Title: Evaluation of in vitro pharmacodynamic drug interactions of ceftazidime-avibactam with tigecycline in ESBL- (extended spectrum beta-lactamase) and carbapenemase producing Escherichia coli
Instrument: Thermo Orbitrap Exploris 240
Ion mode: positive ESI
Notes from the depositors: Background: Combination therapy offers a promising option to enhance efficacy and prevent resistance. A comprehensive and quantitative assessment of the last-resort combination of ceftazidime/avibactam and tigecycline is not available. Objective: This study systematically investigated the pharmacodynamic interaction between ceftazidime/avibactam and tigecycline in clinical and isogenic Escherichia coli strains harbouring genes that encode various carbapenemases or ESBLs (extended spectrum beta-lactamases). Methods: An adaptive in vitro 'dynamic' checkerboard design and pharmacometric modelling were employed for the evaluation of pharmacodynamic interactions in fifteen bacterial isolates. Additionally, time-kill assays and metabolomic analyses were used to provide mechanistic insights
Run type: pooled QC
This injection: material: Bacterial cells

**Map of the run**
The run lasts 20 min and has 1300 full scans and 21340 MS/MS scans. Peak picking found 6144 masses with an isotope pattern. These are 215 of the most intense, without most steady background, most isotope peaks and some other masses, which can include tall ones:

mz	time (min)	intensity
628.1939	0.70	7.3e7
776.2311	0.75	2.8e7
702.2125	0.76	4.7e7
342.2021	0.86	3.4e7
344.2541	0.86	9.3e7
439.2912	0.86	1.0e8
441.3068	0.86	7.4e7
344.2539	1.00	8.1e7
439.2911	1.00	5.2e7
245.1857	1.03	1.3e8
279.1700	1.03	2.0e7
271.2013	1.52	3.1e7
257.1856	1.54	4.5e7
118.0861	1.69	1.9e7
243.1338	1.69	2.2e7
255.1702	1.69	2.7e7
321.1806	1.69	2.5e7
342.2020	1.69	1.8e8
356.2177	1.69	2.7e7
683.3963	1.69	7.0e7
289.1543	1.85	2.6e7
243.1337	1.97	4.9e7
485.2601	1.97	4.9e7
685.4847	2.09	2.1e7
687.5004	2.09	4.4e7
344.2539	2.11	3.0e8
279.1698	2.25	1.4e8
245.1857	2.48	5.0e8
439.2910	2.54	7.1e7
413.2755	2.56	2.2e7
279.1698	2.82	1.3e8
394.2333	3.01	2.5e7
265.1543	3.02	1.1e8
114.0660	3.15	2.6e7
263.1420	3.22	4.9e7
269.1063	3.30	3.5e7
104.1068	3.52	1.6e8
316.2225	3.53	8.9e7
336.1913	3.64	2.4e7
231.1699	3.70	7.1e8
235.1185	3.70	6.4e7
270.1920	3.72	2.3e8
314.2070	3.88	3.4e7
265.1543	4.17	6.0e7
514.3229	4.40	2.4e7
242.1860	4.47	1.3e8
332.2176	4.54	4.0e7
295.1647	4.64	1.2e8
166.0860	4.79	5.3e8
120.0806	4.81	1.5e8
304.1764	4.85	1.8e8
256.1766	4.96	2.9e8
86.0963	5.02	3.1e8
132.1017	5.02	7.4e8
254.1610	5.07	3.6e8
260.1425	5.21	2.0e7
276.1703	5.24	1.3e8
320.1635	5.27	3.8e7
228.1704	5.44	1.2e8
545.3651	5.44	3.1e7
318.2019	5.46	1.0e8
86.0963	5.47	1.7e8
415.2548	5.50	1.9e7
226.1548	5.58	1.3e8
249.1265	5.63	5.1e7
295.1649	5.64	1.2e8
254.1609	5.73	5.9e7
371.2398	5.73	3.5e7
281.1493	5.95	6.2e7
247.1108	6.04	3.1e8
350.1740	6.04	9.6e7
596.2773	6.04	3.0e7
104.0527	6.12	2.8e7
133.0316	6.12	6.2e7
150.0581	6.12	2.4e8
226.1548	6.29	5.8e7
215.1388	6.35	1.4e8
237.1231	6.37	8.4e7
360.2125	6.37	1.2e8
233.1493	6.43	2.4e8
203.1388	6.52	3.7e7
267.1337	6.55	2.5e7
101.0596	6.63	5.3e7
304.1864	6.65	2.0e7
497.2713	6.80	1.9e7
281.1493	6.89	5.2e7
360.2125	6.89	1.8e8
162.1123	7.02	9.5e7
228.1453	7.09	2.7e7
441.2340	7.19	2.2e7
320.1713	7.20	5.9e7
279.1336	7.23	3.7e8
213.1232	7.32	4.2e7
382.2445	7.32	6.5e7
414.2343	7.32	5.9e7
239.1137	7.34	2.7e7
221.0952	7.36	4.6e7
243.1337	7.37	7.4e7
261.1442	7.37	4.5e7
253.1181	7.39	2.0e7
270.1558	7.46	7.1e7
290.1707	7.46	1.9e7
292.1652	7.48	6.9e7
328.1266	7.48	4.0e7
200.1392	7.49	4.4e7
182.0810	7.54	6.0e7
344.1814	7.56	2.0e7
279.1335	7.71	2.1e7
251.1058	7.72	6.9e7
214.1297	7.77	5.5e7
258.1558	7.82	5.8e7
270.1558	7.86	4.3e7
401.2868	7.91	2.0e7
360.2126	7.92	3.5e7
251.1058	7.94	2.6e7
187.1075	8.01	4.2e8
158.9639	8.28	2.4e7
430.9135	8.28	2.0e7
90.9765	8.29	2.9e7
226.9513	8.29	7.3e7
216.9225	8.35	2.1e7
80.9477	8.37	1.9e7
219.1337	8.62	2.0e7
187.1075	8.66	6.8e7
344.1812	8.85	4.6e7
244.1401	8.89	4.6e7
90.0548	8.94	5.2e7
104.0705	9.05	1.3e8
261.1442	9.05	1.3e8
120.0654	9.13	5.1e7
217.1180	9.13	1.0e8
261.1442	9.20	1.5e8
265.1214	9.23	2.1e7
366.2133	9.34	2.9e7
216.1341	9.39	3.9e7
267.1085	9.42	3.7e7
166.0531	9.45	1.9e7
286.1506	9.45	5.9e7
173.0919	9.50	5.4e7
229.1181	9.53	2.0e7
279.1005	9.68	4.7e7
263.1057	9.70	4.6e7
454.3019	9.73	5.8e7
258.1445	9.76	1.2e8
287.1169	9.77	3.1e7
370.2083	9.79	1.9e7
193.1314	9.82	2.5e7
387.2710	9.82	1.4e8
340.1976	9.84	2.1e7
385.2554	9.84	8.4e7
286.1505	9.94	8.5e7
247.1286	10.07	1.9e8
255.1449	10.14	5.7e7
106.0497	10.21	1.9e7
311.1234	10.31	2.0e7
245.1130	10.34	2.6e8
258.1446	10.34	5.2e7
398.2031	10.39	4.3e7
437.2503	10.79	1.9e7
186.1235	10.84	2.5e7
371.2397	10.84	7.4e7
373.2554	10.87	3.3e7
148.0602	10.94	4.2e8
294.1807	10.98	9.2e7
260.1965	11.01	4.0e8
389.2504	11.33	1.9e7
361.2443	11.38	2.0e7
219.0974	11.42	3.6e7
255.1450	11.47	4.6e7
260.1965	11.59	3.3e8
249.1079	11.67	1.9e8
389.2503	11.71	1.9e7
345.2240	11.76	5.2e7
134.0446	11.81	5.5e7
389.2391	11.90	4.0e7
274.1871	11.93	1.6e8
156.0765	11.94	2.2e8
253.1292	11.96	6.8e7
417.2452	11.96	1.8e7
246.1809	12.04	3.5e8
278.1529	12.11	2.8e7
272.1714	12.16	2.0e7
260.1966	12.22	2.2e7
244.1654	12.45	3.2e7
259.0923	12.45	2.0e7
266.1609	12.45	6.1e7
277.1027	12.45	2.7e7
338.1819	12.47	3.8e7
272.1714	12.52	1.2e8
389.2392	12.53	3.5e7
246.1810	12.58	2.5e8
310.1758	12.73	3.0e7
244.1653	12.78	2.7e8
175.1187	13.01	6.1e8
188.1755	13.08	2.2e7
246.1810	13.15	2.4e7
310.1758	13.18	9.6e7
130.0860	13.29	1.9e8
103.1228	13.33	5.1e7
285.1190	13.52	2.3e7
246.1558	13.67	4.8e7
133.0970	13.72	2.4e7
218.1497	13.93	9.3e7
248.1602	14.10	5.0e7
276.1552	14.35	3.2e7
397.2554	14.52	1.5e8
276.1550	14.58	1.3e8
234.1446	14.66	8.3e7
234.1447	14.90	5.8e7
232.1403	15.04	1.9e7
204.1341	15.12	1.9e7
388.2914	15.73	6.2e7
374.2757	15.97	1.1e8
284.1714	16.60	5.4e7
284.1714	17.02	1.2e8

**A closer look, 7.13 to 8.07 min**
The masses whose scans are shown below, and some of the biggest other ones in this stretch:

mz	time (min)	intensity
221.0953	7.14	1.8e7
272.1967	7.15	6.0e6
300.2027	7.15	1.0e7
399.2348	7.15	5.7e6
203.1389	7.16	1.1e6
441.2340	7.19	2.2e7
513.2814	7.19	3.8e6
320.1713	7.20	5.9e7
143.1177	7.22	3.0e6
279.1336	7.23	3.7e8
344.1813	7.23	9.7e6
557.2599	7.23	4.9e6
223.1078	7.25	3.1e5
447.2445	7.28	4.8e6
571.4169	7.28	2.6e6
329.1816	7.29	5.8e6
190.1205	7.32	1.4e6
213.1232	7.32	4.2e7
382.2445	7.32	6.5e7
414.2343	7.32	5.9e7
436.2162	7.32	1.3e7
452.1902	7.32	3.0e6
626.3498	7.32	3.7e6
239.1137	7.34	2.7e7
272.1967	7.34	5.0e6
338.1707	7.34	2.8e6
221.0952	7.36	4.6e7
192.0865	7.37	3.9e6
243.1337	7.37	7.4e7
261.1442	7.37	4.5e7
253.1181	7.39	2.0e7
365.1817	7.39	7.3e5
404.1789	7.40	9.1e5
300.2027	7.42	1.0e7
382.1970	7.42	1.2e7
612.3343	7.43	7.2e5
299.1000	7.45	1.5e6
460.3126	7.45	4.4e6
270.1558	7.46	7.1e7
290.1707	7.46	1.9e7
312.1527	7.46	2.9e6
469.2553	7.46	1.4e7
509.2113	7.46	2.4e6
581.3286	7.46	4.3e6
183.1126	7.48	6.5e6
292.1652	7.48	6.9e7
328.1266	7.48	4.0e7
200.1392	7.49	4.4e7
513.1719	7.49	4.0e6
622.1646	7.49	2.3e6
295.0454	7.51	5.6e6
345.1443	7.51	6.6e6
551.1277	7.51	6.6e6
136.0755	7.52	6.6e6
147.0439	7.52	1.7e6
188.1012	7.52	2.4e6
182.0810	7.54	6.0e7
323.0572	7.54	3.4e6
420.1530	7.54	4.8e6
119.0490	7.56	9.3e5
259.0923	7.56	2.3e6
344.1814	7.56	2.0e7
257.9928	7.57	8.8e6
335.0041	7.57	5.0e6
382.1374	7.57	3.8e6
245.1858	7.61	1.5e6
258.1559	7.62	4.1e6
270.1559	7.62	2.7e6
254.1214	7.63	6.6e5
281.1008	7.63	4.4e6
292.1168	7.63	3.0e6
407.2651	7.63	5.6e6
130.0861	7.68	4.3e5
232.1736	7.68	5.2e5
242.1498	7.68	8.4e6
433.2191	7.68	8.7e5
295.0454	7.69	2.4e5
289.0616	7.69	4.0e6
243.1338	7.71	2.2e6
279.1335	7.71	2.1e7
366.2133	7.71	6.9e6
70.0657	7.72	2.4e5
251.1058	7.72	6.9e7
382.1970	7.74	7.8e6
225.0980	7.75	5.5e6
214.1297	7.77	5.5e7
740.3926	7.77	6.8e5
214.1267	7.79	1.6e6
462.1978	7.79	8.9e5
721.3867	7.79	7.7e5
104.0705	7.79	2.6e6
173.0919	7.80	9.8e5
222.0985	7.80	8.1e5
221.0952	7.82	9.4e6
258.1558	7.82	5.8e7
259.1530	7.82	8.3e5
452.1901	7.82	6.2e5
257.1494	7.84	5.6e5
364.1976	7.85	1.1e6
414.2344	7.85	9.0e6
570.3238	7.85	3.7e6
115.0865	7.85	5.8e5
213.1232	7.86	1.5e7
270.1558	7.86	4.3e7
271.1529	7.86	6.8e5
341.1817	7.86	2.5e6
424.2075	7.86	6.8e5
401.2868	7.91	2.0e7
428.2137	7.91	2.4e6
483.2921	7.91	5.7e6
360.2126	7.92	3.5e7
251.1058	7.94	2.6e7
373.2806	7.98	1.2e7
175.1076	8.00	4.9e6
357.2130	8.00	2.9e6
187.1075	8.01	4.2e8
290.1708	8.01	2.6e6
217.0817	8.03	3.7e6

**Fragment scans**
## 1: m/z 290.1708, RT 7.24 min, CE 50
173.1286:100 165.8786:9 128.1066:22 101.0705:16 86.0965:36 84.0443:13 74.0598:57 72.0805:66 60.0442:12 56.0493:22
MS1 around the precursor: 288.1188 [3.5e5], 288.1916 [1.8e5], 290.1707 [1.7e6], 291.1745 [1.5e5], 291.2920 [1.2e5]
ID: Tentatively Thr-Val-Ala, CC(NC(=O)C(NC(=O)C(N)C(C)O)C(C)C)C(=O)O or a related isomer (C12H23N3O5, [M+H]+).
Assigned peaks: 173.1286: C8H17N2O2+; 128.1066: C7H14NO+; 101.0705: C4H9N2O+; 86.0965: C5H12N+; 84.0443: C4H6NO+; 74.0598: C3H8NO+; 72.0805: C4H10N+; 60.0442: C2H6NO+; 56.0493: C3H6N+

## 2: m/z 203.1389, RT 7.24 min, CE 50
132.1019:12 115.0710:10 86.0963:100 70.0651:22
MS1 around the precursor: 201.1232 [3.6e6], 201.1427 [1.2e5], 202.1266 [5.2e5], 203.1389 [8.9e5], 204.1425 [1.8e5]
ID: Ion C9H19N2O3+, likely [M+H]+ of C9H18N2O3; structure open. Likely class: Carboxylic acids and derivatives.
Assigned peaks: 132.1019: C6H14NO2+ (loss of C3H5NO); 86.0963: C5H12N+; 70.0651: C4H8N+
Candidates for C9H18N2O3 [M+H]+, with the chance of each: Ala-Ile, CCC(C)C(NC(=O)C(C)N)C(=O)O 0.42; Ala-Leu, CC(C)CC(NC(=O)C(C)N)C(=O)O 0.04; H-ile-ala-oh, CCC(C)C(N)C(=O)NC(C)C(=O)O 0.04; other 0.50

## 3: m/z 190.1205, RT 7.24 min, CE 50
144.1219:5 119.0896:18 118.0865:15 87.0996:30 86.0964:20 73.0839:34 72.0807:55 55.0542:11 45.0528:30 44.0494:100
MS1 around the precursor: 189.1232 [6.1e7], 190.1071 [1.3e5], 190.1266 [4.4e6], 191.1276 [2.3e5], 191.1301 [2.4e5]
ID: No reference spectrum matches. No confident formula. Low-mass fragments fit 118.0865 C5H12NO2+, 86.0964 C5H12N+, 72.0807 C4H10N+, 55.0542 C4H7+, 44.0494 C2H6N+. The spectrum may be mixed.

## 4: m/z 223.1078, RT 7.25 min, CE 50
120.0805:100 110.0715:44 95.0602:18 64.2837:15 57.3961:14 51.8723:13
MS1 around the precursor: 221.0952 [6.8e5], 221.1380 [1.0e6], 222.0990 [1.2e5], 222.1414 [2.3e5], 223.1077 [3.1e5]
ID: Tentatively Glycyl-phenylalanine, NCC(=O)NC(Cc1ccccc1)C(=O)O or a related isomer (C11H14N2O3, [M+H]+). Likely class: Carboxylic acids and derivatives. This scan alone may not settle the call.
Assigned peaks: 120.0805: C8H10N+; 95.0602: C5H7N2+

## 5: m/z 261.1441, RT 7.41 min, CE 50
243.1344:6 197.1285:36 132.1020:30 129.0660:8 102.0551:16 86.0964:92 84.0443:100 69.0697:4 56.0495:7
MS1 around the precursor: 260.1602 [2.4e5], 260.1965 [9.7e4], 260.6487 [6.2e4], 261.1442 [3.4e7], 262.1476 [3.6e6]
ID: Ion C11H21N2O5+, likely [M+H]+ of C11H20N2O5; structure open.
Assigned peaks: 243.1344: C11H19N2O4+ (loss of H2O); 197.1285: C10H17N2O2+ (loss of CH2O2 + H2O); 132.1020: C6H14NO2+; 129.0660: C5H9N2O2+; 102.0551: C4H8NO2+; 86.0964: C5H12N+; 84.0443: C4H6NO+; 69.0697: C5H9+; 56.0495: C3H6N+
Candidates for C11H20N2O5 [M+H]+, with the chance of each: glutamylisoleucine, CCC(C)C(NC(=O)C(N)CCC(=O)O)C(=O)O 0.43; Glu-Leu, CC(C)CC(NC(=O)C(N)CCC(=O)O)C(=O)O 0.03; gamma-Glu-Ile, CCC(C)C(NC(=O)CCC(N)C(=O)O)C(=O)O 0.03; other 0.51

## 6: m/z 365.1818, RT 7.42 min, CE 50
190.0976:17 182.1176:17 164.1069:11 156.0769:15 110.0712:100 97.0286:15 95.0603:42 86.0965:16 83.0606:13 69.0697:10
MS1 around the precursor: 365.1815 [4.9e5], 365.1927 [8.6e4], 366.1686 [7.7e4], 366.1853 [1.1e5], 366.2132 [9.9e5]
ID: Tentative composition C17H25N4O5+.
Assigned peaks: 190.0976: C10H12N3O+; 182.1176: C10H16NO2+; 164.1069: C10H14NO+; 156.0769: C6H10N3O2+; 110.0712: C5H8N3+; 97.0286: C5H5O2+; 95.0603: C5H7N2+; 86.0965: C5H12N+; 83.0606: C4H7N2+; 69.0697: C5H9+

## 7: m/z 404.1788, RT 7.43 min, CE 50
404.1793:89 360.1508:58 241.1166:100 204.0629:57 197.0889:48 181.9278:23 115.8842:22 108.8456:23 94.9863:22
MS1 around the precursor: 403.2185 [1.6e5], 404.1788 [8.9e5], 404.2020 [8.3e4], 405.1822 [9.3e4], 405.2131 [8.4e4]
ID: Ion C18H27N3NaO6+, likely [M+Na]+ of C18H27N3O6; structure open. This ion alone may not settle the call.
Assigned peaks: 404.1793: precursor; 241.1166: C9H18N2NaO4+; 204.0629: C9H11NNaO3+; 197.0889: C7H14N2NaO3+

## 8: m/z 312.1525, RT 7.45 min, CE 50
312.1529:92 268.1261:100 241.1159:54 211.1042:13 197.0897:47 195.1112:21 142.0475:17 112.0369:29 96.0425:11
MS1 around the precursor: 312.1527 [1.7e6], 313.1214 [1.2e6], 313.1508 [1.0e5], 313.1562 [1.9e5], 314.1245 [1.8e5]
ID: This mass peaks at the same time as that of scan 1, and the two masses fit one molecule, C12H23N3O5, as [M+H]+ there and [M+Na]+ here. So this ion is probably C12H23N3NaO5+.
Assigned peaks: 312.1529: precursor; 268.1261: C10H19N3NaO4+ (loss of C2H4O); 241.1159: C9H18N2NaO4+ (loss of C3H5NO); 211.1042: C8H16N2NaO3+; 197.0897: C7H14N2NaO3+; 142.0475: C4H9NNaO3+; 112.0369: C3H7NNaO2+; 96.0425: C3H7NNaO+
Candidates for C12H23N3O5 [M+Na]+, with the chance of each: Thr-Val-Ala, CC(NC(=O)C(NC(=O)C(N)C(C)O)C(C)C)C(=O)O 0.45; other 0.55

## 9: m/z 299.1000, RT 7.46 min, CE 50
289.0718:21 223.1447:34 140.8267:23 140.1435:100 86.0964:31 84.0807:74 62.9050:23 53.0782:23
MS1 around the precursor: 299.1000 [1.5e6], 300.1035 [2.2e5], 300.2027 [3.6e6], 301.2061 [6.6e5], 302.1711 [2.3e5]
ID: Ion C11H20KN2O5+, likely [M+K]+ of C11H20N2O5; structure open. Likely class: Carboxylic acids and derivatives. This ion alone may not settle the call.
Assigned peaks: 140.1435: C9H18N+; 86.0964: C5H12N+; 84.0807: C5H10N+

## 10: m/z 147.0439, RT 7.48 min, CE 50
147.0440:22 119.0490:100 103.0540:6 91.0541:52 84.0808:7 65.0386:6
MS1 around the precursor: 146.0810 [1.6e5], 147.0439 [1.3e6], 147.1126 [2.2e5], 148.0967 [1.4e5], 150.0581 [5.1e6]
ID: Ion formula C9H7O2+; adduct and structure open. May be an in-source fragment.
Assigned peaks: 147.0440: precursor; 119.0490: C8H7O+ (loss of CO); 103.0540: C8H7+ (loss of CO2); 91.0541: C7H7+ (loss of C2O2); 65.0386: C5H5+ (loss of C4H2O2)

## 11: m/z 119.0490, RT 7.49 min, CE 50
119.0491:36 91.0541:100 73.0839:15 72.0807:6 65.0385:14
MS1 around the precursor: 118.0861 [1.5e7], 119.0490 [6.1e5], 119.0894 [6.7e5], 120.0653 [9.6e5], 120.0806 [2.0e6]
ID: Appears at about the same time as scan 10, whose fragments include this mass, so it may be a piece broken off in the ion source. Without that clue: Ion formula C8H7O+; adduct and structure open.
Assigned peaks: 119.0491: precursor; 91.0541: C7H7+ (loss of CO); 65.0385: C5H5+ (loss of C3H2O)

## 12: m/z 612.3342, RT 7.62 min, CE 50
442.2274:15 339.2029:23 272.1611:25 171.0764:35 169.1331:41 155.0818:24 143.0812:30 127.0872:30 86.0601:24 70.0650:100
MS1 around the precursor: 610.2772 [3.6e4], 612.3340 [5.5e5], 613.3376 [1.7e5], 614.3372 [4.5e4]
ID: Ion C27H46N7O9+, likely [M+H]+ of C27H45N7O9; structure open. Likely class: Polypeptides.
Assigned peaks: 339.2029: C16H27N4O4+; 171.0764: C7H11N2O3+; 169.1331: C9H17N2O+; 155.0818: C7H11N2O2+; 143.0812: C6H11N2O2+; 127.0872: C6H11N2O+; 86.0601: C4H8NO+; 70.0650: C4H8N+

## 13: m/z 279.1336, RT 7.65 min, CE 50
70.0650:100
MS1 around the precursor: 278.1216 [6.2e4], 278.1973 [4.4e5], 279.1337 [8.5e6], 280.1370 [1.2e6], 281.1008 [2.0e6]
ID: Tentative composition C14H19N2O4+. Likely class: Carboxylic acids and derivatives.
Assigned peaks: 70.0650: C4H8N+
Candidates for C14H18N2O4 [M+H]+, with the chance of each: prolyltyrosine, O=C(O)C(Cc1ccc(O)cc1)NC(=O)C1CCCN1 0.44; other 0.56

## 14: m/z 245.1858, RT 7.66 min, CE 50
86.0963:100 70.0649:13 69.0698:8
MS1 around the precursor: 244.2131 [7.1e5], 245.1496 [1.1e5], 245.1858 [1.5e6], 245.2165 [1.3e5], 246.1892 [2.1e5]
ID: Tentatively H-Leu-Ile-OH, CCC(C)C(NC(=O)C(N)CC(C)C)C(=O)O or a related isomer (C12H24N2O3, [M+H]+). Likely class: Carboxylic acids and derivatives.
Assigned peaks: 86.0963: C5H12N+; 70.0649: C4H8N+; 69.0698: C5H9+

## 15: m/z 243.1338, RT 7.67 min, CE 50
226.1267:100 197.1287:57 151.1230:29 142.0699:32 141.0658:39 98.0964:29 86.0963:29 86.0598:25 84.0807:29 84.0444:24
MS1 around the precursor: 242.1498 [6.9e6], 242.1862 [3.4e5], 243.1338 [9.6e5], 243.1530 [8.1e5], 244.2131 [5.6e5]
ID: Ion C11H19N2O4+, likely [M+H]+ of C11H18N2O4; structure open. Likely class: Carboxylic acids and derivatives.
Assigned peaks: 197.1287: C10H17N2O2+ (loss of CH2O2); 151.1230: C9H15N2+ (loss of C2H4O4); 141.0658: C6H9N2O2+; 98.0964: C6H12N+; 86.0963: C5H12N+; 86.0598: C4H8NO+; 84.0807: C5H10N+; 84.0444: C4H6NO+

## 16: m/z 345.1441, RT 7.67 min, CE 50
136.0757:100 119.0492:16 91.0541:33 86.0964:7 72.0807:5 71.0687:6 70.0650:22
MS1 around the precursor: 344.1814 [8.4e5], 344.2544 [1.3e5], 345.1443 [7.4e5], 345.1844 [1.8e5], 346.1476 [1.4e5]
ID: Likely Tyr-Tyr, NC(Cc1ccc(O)cc1)C(=O)NC(Cc1ccc(O)cc1)C(=O)O or a close isomer (C18H20N2O5, [M+H]+). Likely class: Carboxylic acids and derivatives.
Assigned peaks: 136.0757: C8H10NO+; 119.0492: C8H7O+; 91.0541: C7H7+; 86.0964: C5H12N+; 72.0807: C4H10N+; 70.0650: C4H8N+

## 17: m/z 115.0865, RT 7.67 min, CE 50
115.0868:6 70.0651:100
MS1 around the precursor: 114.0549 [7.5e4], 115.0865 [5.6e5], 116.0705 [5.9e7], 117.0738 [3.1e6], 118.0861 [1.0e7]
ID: Ion C5H11N2O+, likely [M+H]+ of C5H10N2O; structure open. Likely class: Carboxylic acids and derivatives.
Assigned peaks: 115.0868: precursor; 70.0651: C4H8N+ (loss of CH3NO)
Candidates for C5H10N2O [M+H]+, with the chance of each: prolinamide, NC(=O)C1CCCN1 0.32; other 0.68

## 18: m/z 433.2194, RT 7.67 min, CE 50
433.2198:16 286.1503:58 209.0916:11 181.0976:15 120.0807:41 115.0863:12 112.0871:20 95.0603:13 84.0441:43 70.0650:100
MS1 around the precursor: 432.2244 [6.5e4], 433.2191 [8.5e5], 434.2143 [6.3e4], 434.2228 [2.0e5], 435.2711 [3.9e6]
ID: Ion C20H29N6O5+, likely [M+H]+ of C20H28N6O5; structure open. Likely class: Polypeptides.
Assigned peaks: 433.2198: precursor; 286.1503: C11H20N5O4+; 209.0916: C10H13N2O3+; 181.0976: C9H13N2O2+; 120.0807: C8H10N+; 115.0863: C5H11N2O+; 112.0871: C5H10N3+; 95.0603: C5H7N2+; 84.0441: C4H6NO+; 70.0650: C4H8N+
Candidates for C20H28N6O5 [M+H]+, with the chance of each: N=C(N)NCCCC(NC(=O)C1CCC(=O)N1)C(=O)NC(Cc1ccccc1)C(=O)O (in silico) 0.13; other 0.87

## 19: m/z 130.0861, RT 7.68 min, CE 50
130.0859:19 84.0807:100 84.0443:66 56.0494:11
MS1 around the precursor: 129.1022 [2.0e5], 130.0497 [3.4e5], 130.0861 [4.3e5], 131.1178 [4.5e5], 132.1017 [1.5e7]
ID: Tentatively Pipecolic acid, O=C(O)C1CCCCN1 (C6H11NO2, [M+H]+). Likely class: Carboxylic acids and derivatives.
Assigned peaks: 130.0859: precursor; 84.0807: C5H10N+ (loss of CH2O2); 84.0443: C4H6NO+ (loss of C2H6O); 56.0494: C3H6N+ (loss of C3H6O2)
Candidates for C6H11NO2 [M+H]+, with the chance of each: Pipecolic acid, O=C(O)C1CCCCN1 0.70; other 0.30

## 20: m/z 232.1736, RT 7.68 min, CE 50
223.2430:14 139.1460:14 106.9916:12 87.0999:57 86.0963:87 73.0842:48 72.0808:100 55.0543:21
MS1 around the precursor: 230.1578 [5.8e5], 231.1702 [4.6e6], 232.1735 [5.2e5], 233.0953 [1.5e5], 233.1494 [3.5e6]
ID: Tentatively ValylIsoleucine, CCC(C)C(NC(=O)C(N)C(C)C)C(=O)O or a related isomer (C11H22N2O3, [M+H]+). Likely class: Carboxylic acids and derivatives. What was isolated is the M+1 isotope of that ion.

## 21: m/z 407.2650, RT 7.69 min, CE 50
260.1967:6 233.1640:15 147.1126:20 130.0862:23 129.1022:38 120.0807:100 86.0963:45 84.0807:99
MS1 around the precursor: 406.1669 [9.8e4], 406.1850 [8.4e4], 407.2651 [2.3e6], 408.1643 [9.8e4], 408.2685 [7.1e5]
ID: Tentatively phenylalanylleucyllysine, CC(C)CC(NC(=O)C(N)Cc1ccccc1)C(=O)NC(CCCCN)C(=O)O or a related isomer (C21H34N4O4, [M+H]+). Likely class: Polypeptides.
Assigned peaks: 260.1967: C12H26N3O3+; 233.1640: C14H21N2O+; 147.1126: C6H15N2O2+; 130.0862: C6H12NO2+; 129.1022: C6H13N2O+; 120.0807: C8H10N+; 86.0963: C5H12N+; 84.0807: C5H10N+

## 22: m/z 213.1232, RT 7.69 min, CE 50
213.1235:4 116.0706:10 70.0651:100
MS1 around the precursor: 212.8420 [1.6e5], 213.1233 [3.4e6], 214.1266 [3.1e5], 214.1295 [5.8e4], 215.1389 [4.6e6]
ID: Tentatively Pro-Pro, O=C(O)C1CCCN1C(=O)C1CCCN1 or a related isomer (C10H16N2O3, [M+H]+). Likely class: Carboxylic acids and derivatives.
Assigned peaks: 213.1235: precursor; 116.0706: C5H10NO2+ (loss of C5H7NO); 70.0651: C4H8N+

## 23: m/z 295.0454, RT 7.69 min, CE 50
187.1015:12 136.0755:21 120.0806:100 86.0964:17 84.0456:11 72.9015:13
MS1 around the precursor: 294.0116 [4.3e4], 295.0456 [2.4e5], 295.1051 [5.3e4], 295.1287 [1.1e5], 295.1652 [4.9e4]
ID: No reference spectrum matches. No confident formula. Low-mass fragments fit 86.0964 C5H12N+.

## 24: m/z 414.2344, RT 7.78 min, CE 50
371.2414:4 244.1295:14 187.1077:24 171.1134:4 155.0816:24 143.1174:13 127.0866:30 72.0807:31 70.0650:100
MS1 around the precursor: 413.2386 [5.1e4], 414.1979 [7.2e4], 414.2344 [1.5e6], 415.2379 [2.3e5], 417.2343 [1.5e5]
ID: Tentatively CC(N)C(=O)NC(C(=O)NCC(=O)N1CCCC1C(=O)NC(C)C(=O)O)C(C)C or a related isomer (C18H31N5O6, [M+H]+).
Assigned peaks: 244.1295: C10H18N3O4+; 187.1077: C8H15N2O3+; 171.1134: C8H15N2O2+; 155.0816: C7H11N2O2+; 143.1174: C7H15N2O+; 127.0866: C6H11N2O+; 72.0807: C4H10N+; 70.0650: C4H8N+
Candidates for C18H31N5O6 [M+H]+, with the chance of each: CC(N)C(=O)NC(C(=O)NCC(=O)N1CCCC1C(=O)NC(C)C(=O)O)C(C)C 0.39; CC(NC(=O)C1CCCN1C(=O)CNC(=O)C(C)NC(=O)C(N)C(C)C)C(=O)O (in silico) 0.03; other 0.58

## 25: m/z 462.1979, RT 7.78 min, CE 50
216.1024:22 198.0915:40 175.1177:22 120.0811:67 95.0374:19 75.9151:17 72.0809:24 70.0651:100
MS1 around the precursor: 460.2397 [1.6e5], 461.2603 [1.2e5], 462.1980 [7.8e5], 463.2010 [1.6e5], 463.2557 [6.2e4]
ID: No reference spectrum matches. No confident formula. Low-mass fragments fit 120.0811 C8H10N+, 72.0809 C4H10N+, 70.0651 C4H8N+.

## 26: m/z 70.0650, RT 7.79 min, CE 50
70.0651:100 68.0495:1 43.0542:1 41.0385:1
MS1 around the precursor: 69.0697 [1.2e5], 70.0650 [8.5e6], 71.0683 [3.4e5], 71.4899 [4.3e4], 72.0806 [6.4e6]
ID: Elutes with scan 13, which has this ion among its fragments, so it may be a piece broken off in the ion source. Going by this scan only: Ion formula C4H8N+; adduct and structure open.
Assigned peaks: 70.0651: precursor; 43.0542: C3H7+ (loss of HCN); 41.0385: C3H5+ (loss of CH3N)

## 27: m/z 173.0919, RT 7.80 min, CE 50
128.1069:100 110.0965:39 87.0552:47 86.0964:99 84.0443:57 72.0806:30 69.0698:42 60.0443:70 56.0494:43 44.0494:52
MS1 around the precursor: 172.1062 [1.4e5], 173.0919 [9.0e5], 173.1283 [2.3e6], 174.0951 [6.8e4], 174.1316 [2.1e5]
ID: Ion formula C7H13N2O3+; adduct and structure open. The spectrum may be mixed.
Assigned peaks: 87.0552: C3H7N2O+ (loss of C4H6O2); 86.0964: C5H12N+ (loss of C2HNO3); 84.0443: C4H6NO+ (loss of C3H7NO2); 72.0806: C4H10N+; 69.0698: C5H9+; 60.0443: C2H6NO+; 56.0494: C3H6N+; 44.0494: C2H6N+

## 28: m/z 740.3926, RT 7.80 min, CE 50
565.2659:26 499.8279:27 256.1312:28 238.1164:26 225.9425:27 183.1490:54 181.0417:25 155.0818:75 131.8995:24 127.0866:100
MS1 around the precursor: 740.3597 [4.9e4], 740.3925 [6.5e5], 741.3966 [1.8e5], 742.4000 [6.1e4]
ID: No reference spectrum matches. No confident formula. Low-mass fragments fit 155.0818 C7H11N2O2+, 127.0866 C6H11N2O+.

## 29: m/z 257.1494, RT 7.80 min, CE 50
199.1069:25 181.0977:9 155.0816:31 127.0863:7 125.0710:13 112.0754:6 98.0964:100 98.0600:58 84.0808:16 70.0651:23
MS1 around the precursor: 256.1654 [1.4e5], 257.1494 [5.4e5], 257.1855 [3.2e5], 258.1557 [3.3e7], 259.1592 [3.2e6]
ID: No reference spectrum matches. No confident formula. Low-mass fragments fit 155.0816 C7H11N2O2+, 127.0863 C6H11N2O+, 125.0710 C6H9N2O+, 112.0754 C6H10NO+, 98.0964 C6H12N+, 98.0600 C5H8NO+, 84.0808 C5H10N+, 70.0651 C4H8N+.

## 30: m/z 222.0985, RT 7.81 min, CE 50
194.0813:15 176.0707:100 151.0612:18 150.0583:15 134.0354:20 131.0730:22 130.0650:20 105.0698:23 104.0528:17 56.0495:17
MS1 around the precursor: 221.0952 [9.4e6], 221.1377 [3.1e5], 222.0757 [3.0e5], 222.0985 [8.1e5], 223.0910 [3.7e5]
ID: Ion formula C8H17N2O3S+; adduct and structure open. What was isolated is the M+1 isotope of that ion.

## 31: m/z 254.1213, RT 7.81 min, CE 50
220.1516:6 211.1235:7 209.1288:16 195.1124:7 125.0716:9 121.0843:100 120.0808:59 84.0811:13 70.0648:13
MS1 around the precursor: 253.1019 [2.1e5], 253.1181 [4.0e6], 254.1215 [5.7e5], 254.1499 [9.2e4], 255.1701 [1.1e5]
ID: Ion formula C12H17N2O4+; adduct and structure open. Likely class: Carboxylic acids and derivatives. What was isolated is the M+1 isotope of that ion.

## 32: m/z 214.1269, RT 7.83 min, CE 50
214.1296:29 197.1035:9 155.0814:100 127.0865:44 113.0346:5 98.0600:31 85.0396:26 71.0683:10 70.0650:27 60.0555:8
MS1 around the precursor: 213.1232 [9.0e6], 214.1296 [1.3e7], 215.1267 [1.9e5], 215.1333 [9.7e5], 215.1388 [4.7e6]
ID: Ion C8H16N5O2+, likely [M+H]+ of C8H15N5O2; structure open. Likely class: Carboxylic acids and derivatives.
Assigned peaks: 214.1296: precursor; 197.1035: C8H13N4O2+ (loss of NH3); 155.0814: C7H11N2O2+ (loss of CH5N3); 127.0865: C6H11N2O+ (loss of C2H5N3O); 113.0346: C4H5N2O2+; 98.0600: C5H8NO+; 85.0396: C3H5N2O+; 70.0650: C4H8N+

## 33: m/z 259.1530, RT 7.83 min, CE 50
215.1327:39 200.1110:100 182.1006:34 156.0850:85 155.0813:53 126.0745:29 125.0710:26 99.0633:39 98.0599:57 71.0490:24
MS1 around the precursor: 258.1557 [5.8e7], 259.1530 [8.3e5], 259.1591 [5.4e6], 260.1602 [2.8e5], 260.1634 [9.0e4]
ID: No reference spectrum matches. No confident formula. Low-mass fragments fit 125.0710 C6H9N2O+, 98.0599 C5H8NO+, 71.0490 C4H7O+. The spectrum may be mixed.

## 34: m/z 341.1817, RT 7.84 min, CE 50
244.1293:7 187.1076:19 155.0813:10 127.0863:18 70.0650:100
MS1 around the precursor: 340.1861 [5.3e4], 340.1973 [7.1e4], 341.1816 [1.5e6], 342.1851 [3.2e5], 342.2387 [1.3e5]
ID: Likely CC(NC(=O)C1CCCN1C(=O)CNC(=O)C1CCCN1)C(=O)O or a close isomer (C15H24N4O5, [M+H]+). Likely class: Polypeptides.
Assigned peaks: 244.1293: C10H18N3O4+ (loss of C5H7NO); 187.1076: C8H15N2O3+; 155.0813: C7H11N2O2+; 127.0863: C6H11N2O+; 70.0650: C4H8N+

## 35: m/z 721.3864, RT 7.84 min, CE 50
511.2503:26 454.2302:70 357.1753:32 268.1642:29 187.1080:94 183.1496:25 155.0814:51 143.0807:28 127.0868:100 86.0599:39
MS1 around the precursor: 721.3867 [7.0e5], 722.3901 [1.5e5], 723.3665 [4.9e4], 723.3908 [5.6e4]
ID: Ion C33H53N8O10+, likely [M+H]+ of C33H52N8O10; structure open. Likely class: Polypeptides.
Assigned peaks: 511.2503: C22H35N6O8+; 454.2302: C20H32N5O7+; 357.1753: C14H29O10+; 268.1642: C11H20N6O2+•; 187.1080: C8H15N2O3+; 183.1496: C10H19N2O+; 155.0814: C7H11N2O2+; 143.0807: C6H11N2O2+; 127.0868: C6H11N2O+; 86.0599: C4H8NO+
Candidates for C33H52N8O10 [M+H]+, with the chance of each: CC(C)CC(NC(=O)C1CCCN1)C(=O)NCC(=O)N1CCCC1C(=O)N1CC(O)CC1C(=O)NCC(=O)N1CCCC1C(=O)NC(C)C(=O)O (in silico) 0.12; CCC(C)C(NC(=O)C1CCCN1)C(=O)NCC(=O)N1CCCC1C(=O)N1CC(O)CC1C(=O)NCC(=O)N1CCCC1C(=O)NC(C)C(=O)O (in silico) 0.03; other 0.85

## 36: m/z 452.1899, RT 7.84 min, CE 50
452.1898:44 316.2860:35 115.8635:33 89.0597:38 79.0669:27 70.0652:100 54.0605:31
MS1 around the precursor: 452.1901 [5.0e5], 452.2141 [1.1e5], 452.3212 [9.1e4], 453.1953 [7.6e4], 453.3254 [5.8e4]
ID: Comes out with scan 24, and together they fit one molecule, C18H31N5O6, as [M+H]+ there and [M+K]+ here. The ion is then C18H31KN5O6+.
Assigned peaks: 452.1898: precursor; 89.0597: C4H9O2+; 70.0652: C4H8N+

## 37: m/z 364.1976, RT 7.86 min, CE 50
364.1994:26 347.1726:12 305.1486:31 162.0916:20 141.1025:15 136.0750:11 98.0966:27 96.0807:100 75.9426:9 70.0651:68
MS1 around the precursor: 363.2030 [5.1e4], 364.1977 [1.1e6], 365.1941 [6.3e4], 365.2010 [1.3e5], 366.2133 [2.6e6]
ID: Ion C17H26N5O4+, likely [M+H]+ of C17H25N5O4; structure open. Likely class: Carboxylic acids and derivatives.
Assigned peaks: 364.1994: precursor; 305.1486: C16H21N2O4+ (loss of CH5N3); 162.0916: C10H12NO+; 141.1025: C7H13N2O+; 136.0750: C8H10NO+; 98.0966: C6H12N+; 96.0807: C6H10N+; 70.0651: C4H8N+

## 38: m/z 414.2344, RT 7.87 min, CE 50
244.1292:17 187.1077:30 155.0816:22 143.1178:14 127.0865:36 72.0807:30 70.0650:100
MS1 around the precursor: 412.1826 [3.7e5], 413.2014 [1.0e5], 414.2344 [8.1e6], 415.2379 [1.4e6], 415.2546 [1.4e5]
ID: Tentatively CC(N)C(=O)NC(C(=O)NCC(=O)N1CCCC1C(=O)NC(C)C(=O)O)C(C)C or a related isomer (C18H31N5O6, [M+H]+). Likely class: Polypeptides.
Assigned peaks: 244.1292: C10H18N3O4+; 187.1077: C8H15N2O3+; 155.0816: C7H11N2O2+; 143.1178: C7H15N2O+; 127.0865: C6H11N2O+; 72.0807: C4H10N+; 70.0650: C4H8N+
Candidates for C18H31N5O6 [M+H]+, with the chance of each: CC(N)C(=O)NC(C(=O)NCC(=O)N1CCCC1C(=O)NC(C)C(=O)O)C(C)C 0.39; CC(NC(=O)C1CCCN1C(=O)CNC(=O)C(C)NC(=O)C(N)C(C)C)C(=O)O (in silico) 0.03; other 0.58

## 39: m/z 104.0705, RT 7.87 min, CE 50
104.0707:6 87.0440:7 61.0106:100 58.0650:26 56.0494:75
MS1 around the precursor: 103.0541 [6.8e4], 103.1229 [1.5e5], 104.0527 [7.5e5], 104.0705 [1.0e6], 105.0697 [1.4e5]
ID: Ion C4H10NO2+, likely [M+H]+ of C4H9NO2; structure open.
Assigned peaks: 104.0707: precursor; 87.0440: C4H7O2+ (loss of NH3); 58.0650: C3H8N+ (loss of CH2O2); 56.0494: C3H6N+ (loss of CH4O2)
Candidates for C4H9NO2 [M+H]+, with the chance of each: (3-aminooxetan-3-yl)methanol, NC1(CO)COC1 0.11; other 0.89

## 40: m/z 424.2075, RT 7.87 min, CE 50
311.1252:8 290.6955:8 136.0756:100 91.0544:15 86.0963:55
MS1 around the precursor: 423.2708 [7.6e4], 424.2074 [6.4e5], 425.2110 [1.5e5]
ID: Ion C20H30N3O7+, likely [M+H]+ of C20H29N3O7; structure open.
Assigned peaks: 136.0756: C8H10NO+; 91.0544: C7H7+; 86.0963: C5H12N+
Candidates for C20H29N3O7 [M+H]+, with the chance of each: Tyr-Leu-Glu, CC(C)CC(NC(=O)C(N)Cc1ccc(O)cc1)C(=O)NC(CCC(=O)O)C(=O)O 0.08; Leu-Tyr-Glu, CC(C)CC(N)C(=O)NC(Cc1ccc(O)cc1)C(=O)NC(CCC(=O)O)C(=O)O 0.05; Tyr-Glu-Ile, CCC(C)C(NC(=O)C(CCC(=O)O)NC(=O)C(N)Cc1ccc(O)cc1)C(=O)O 0.04; Tyr-Ile-Glu, CCC(C)C(NC(=O)C(N)Cc1ccc(O)cc1)C(=O)NC(CCC(=O)O)C(=O)O 0.04; Tyr-Glu-Leu, CC(C)CC(NC(=O)C(CCC(=O)O)NC(=O)C(N)Cc1ccc(O)cc1)C(=O)O 0.04; other 0.75

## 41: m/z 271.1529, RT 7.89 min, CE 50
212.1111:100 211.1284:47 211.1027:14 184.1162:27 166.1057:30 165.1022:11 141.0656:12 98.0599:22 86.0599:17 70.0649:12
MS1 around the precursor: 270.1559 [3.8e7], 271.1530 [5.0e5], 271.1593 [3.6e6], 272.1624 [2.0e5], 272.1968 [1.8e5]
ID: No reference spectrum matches. No confident formula. Low-mass fragments fit 165.1022 C9H13N2O+, 98.0599 C5H8NO+, 86.0599 C4H8NO+, 70.0649 C4H8N+. The spectrum may be mixed.

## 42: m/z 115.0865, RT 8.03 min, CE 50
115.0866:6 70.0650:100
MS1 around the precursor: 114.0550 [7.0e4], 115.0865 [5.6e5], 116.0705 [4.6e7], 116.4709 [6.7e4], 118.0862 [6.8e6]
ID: Ion C5H11N2O+, likely [M+H]+ of C5H10N2O; structure open. Likely class: Carboxylic acids and derivatives.
Assigned peaks: 115.0866: precursor; 70.0650: C4H8N+ (loss of CH3NO)
Candidates for C5H10N2O [M+H]+, with the chance of each: prolinamide, NC(=O)C1CCCN1 0.32; other 0.68

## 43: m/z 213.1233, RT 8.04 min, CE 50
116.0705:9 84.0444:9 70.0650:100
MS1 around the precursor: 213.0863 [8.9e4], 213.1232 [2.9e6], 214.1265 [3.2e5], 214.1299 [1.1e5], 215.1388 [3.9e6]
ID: Tentatively Pro-Pro, O=C(O)C1CCCN1C(=O)C1CCCN1 or a related isomer (C10H16N2O3, [M+H]+).
Assigned peaks: 116.0705: C5H10NO2+ (loss of C5H7NO); 84.0444: C4H6NO+; 70.0650: C4H8N+

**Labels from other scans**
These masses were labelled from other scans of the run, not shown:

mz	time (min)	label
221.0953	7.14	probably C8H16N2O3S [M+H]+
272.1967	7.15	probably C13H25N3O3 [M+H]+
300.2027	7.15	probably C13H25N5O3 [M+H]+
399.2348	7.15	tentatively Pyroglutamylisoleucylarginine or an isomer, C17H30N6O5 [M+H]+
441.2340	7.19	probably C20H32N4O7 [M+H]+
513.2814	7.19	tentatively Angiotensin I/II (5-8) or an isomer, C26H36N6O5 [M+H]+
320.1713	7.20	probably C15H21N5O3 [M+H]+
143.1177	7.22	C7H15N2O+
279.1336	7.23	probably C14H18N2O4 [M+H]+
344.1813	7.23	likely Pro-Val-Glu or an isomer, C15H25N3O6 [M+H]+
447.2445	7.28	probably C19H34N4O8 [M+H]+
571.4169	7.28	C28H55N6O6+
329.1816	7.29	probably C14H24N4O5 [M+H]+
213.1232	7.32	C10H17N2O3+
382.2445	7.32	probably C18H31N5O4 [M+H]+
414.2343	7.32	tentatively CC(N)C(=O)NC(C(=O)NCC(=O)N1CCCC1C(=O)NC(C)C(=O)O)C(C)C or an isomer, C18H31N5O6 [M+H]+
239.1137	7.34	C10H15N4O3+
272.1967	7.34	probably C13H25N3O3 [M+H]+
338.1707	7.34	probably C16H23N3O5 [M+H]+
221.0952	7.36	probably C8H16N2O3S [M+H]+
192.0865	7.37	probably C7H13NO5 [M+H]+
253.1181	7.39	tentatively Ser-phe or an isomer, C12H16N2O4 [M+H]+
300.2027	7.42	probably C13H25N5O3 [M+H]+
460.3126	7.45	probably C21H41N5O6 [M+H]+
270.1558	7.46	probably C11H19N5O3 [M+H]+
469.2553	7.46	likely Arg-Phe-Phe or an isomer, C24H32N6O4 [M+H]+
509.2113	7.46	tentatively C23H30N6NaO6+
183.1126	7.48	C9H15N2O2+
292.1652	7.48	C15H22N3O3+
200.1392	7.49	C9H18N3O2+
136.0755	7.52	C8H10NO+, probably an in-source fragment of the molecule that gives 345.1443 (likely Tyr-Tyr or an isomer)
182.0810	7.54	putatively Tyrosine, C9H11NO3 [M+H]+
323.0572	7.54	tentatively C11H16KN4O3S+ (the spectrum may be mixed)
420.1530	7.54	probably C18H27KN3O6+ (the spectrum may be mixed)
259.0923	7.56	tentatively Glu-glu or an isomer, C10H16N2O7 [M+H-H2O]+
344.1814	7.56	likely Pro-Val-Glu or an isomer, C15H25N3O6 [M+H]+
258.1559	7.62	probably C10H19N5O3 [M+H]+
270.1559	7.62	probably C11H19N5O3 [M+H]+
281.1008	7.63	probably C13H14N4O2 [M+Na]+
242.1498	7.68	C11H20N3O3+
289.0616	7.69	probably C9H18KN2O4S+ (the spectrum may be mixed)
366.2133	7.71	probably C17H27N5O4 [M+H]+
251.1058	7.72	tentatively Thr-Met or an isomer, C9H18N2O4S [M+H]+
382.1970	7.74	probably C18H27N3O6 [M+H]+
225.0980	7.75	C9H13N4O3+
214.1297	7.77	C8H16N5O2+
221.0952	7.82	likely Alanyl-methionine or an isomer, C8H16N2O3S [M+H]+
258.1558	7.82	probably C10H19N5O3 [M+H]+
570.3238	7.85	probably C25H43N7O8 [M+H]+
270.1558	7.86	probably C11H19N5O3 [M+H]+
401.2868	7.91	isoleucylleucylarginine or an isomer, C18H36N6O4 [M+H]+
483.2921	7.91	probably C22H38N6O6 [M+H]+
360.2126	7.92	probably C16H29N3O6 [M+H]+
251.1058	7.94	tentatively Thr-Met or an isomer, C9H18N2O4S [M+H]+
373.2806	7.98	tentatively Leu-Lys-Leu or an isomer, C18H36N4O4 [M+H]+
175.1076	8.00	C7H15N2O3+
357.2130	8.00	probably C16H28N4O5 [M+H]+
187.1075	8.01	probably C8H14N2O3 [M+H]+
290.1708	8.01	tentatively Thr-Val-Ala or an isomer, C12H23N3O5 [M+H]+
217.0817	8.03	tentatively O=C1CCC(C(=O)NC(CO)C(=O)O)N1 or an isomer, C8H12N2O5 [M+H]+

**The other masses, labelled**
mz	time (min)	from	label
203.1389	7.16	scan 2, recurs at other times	probably C9H18N2O3 [M+H]+ (perhaps background, or a peak's tail)
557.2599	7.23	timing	probably [2M+H]+ of the molecule that gives 279.1336 (C14H18N2O4)
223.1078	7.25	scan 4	tentatively Glycyl-phenylalanine or an isomer, C11H14N2O3 [M+H]+
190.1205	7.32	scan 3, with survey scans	probably an isotope peak of 189.1232
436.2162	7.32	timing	probably [M+Na]+ of the molecule that gives 414.2343 (C18H31N5O6)
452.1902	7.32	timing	probably [M+K]+ of the molecule that gives 414.2343 (C18H31N5O6)
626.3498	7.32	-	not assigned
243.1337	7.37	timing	probably [M+H-H2O]+ of the molecule that gives 261.1442 (C11H20N2O5)
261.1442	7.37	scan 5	probably C11H20N2O5 [M+H]+
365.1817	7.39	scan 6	tentatively C17H25N4O5+
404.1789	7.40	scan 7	probably C18H27N3O6 [M+Na]+
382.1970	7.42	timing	probably [M+H]+ of the molecule that gives 404.1789 (C18H27N3O6)
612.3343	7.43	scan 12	probably C27H45N7O9 [M+H]+
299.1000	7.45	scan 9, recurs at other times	probably C11H20N2O5 [M+K]+ (perhaps background, or a peak's tail)
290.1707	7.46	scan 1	tentatively Thr-Val-Ala or an isomer, C12H23N3O5 [M+H]+
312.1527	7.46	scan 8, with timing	probably [M+Na]+ of the molecule that gives 290.1707 (tentatively Thr-Val-Ala or an isomer)
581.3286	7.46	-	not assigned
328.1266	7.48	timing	probably [M+K]+ of the molecule that gives 290.1707 (tentatively Thr-Val-Ala or an isomer)
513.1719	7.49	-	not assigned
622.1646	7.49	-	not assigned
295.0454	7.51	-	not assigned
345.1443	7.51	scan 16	likely Tyr-Tyr or an isomer, C18H20N2O5 [M+H]+
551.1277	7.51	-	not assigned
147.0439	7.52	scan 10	C9H7O2+
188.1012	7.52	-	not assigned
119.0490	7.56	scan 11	C8H7O+
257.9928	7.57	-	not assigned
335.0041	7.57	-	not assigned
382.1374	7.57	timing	probably [M+K]+ of the molecule that gives 344.1814 (likely Pro-Val-Glu or an isomer)
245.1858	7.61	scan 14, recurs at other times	tentatively H-Leu-Ile-OH or an isomer, C12H24N2O3 [M+H]+ (perhaps background, or a peak's tail)
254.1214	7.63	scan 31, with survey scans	probably an isotope peak of 253.1181
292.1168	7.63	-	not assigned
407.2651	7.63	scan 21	tentatively phenylalanylleucyllysine or an isomer, C21H34N4O4 [M+H]+
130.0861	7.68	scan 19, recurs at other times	tentatively Pipecolic acid, C6H11NO2 [M+H]+ (perhaps background, or a peak's tail)
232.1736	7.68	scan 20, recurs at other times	perhaps an isotope peak of C11H23N2O3+ (perhaps background, or a peak's tail)
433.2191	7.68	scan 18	probably C20H28N6O5 [M+H]+
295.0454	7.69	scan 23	not assigned
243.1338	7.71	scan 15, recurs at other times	probably C11H18N2O4 [M+H]+ (perhaps background, or a peak's tail)
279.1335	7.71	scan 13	tentatively C14H19N2O4+
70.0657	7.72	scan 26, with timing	C4H8N+, probably an in-source fragment of the molecule that gives 279.1335 (tentatively C14H19N2O4+)
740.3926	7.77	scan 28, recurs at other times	not assigned (perhaps background, or a peak's tail)
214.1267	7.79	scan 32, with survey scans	probably an isotope peak of 213.1232, and not the ion that its scan alone suggests
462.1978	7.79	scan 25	not assigned
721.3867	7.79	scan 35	probably C33H52N8O10 [M+H]+
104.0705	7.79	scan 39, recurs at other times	probably C4H9NO2 [M+H]+ (perhaps background, or a peak's tail)
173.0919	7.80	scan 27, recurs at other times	C7H13N2O3+ (the spectrum may be mixed) (perhaps background, or a peak's tail)
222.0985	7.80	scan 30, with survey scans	probably an isotope peak of 221.0952
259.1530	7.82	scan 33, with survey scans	probably an isotope peak of 258.1558
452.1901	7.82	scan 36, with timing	probably [M+K]+ of the molecule that gives 414.2344 (C18H31N5O6)
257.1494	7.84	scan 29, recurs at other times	not assigned (perhaps background, or a peak's tail)
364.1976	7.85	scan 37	probably C17H25N5O4 [M+H]+
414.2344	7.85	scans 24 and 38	tentatively CC(N)C(=O)NC(C(=O)NCC(=O)N1CCCC1C(=O)NC(C)C(=O)O)C(C)C or an isomer, C18H31N5O6 [M+H]+
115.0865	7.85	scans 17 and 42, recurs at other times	probably C5H10N2O [M+H]+ (perhaps background, or a peak's tail)
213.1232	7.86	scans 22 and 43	tentatively Pro-Pro or an isomer, C10H16N2O3 [M+H]+
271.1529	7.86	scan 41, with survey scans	probably an isotope peak of 270.1558
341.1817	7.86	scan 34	likely CC(NC(=O)C1CCCN1C(=O)CNC(=O)C1CCCN1)C(=O)O or an isomer, C15H24N4O5 [M+H]+
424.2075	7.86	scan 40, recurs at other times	probably C20H29N3O7 [M+H]+ (perhaps background, or a peak's tail)
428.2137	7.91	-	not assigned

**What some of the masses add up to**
- At 7.23 min, 2 masses probably come from one molecule, C14H18N2O4: 279.1336 [M+H]+ and 557.2599 [2M+H]+.
- At 7.32 min, 3 masses probably come from one molecule, tentatively CC(N)C(=O)NC(C(=O)NCC(=O)N1CCCC1C(=O)NC(C)C(=O)O)C(C)C or an isomer (C18H31N5O6): 414.2343 [M+H]+, 436.2162 [M+Na]+ and 452.1902 [M+K]+.
- At 7.37 min, 2 masses probably come from one molecule, C11H20N2O5: 261.1442 [M+H]+ and 243.1337 [M+H-H2O]+.
- At 7.40 min, 2 masses probably come from one molecule, C18H27N3O6: 404.1789 [M+Na]+ and 382.1970 [M+H]+.
- At 7.46 min, 3 masses probably come from one molecule, tentatively Thr-Val-Ala or an isomer (C12H23N3O5): 290.1707 [M+H]+, 312.1527 [M+Na]+ and 328.1266 [M+K]+.
- At 7.51 min, 2 masses probably come from one molecule, likely Tyr-Tyr or an isomer (C18H20N2O5): 345.1443 [M+H]+ and 136.0755 fragment.
- At 7.56 min, 2 masses probably come from one molecule, likely Pro-Val-Glu or an isomer (C15H25N3O6): 344.1814 [M+H]+ and 382.1374 [M+K]+.
- At 7.85 min, 2 masses probably come from one molecule, tentatively CC(N)C(=O)NC(C(=O)NCC(=O)N1CCCC1C(=O)NC(C)C(=O)O)C(C)C or an isomer (C18H31N5O6): 414.2344 [M+H]+ and 452.1901 [M+K]+.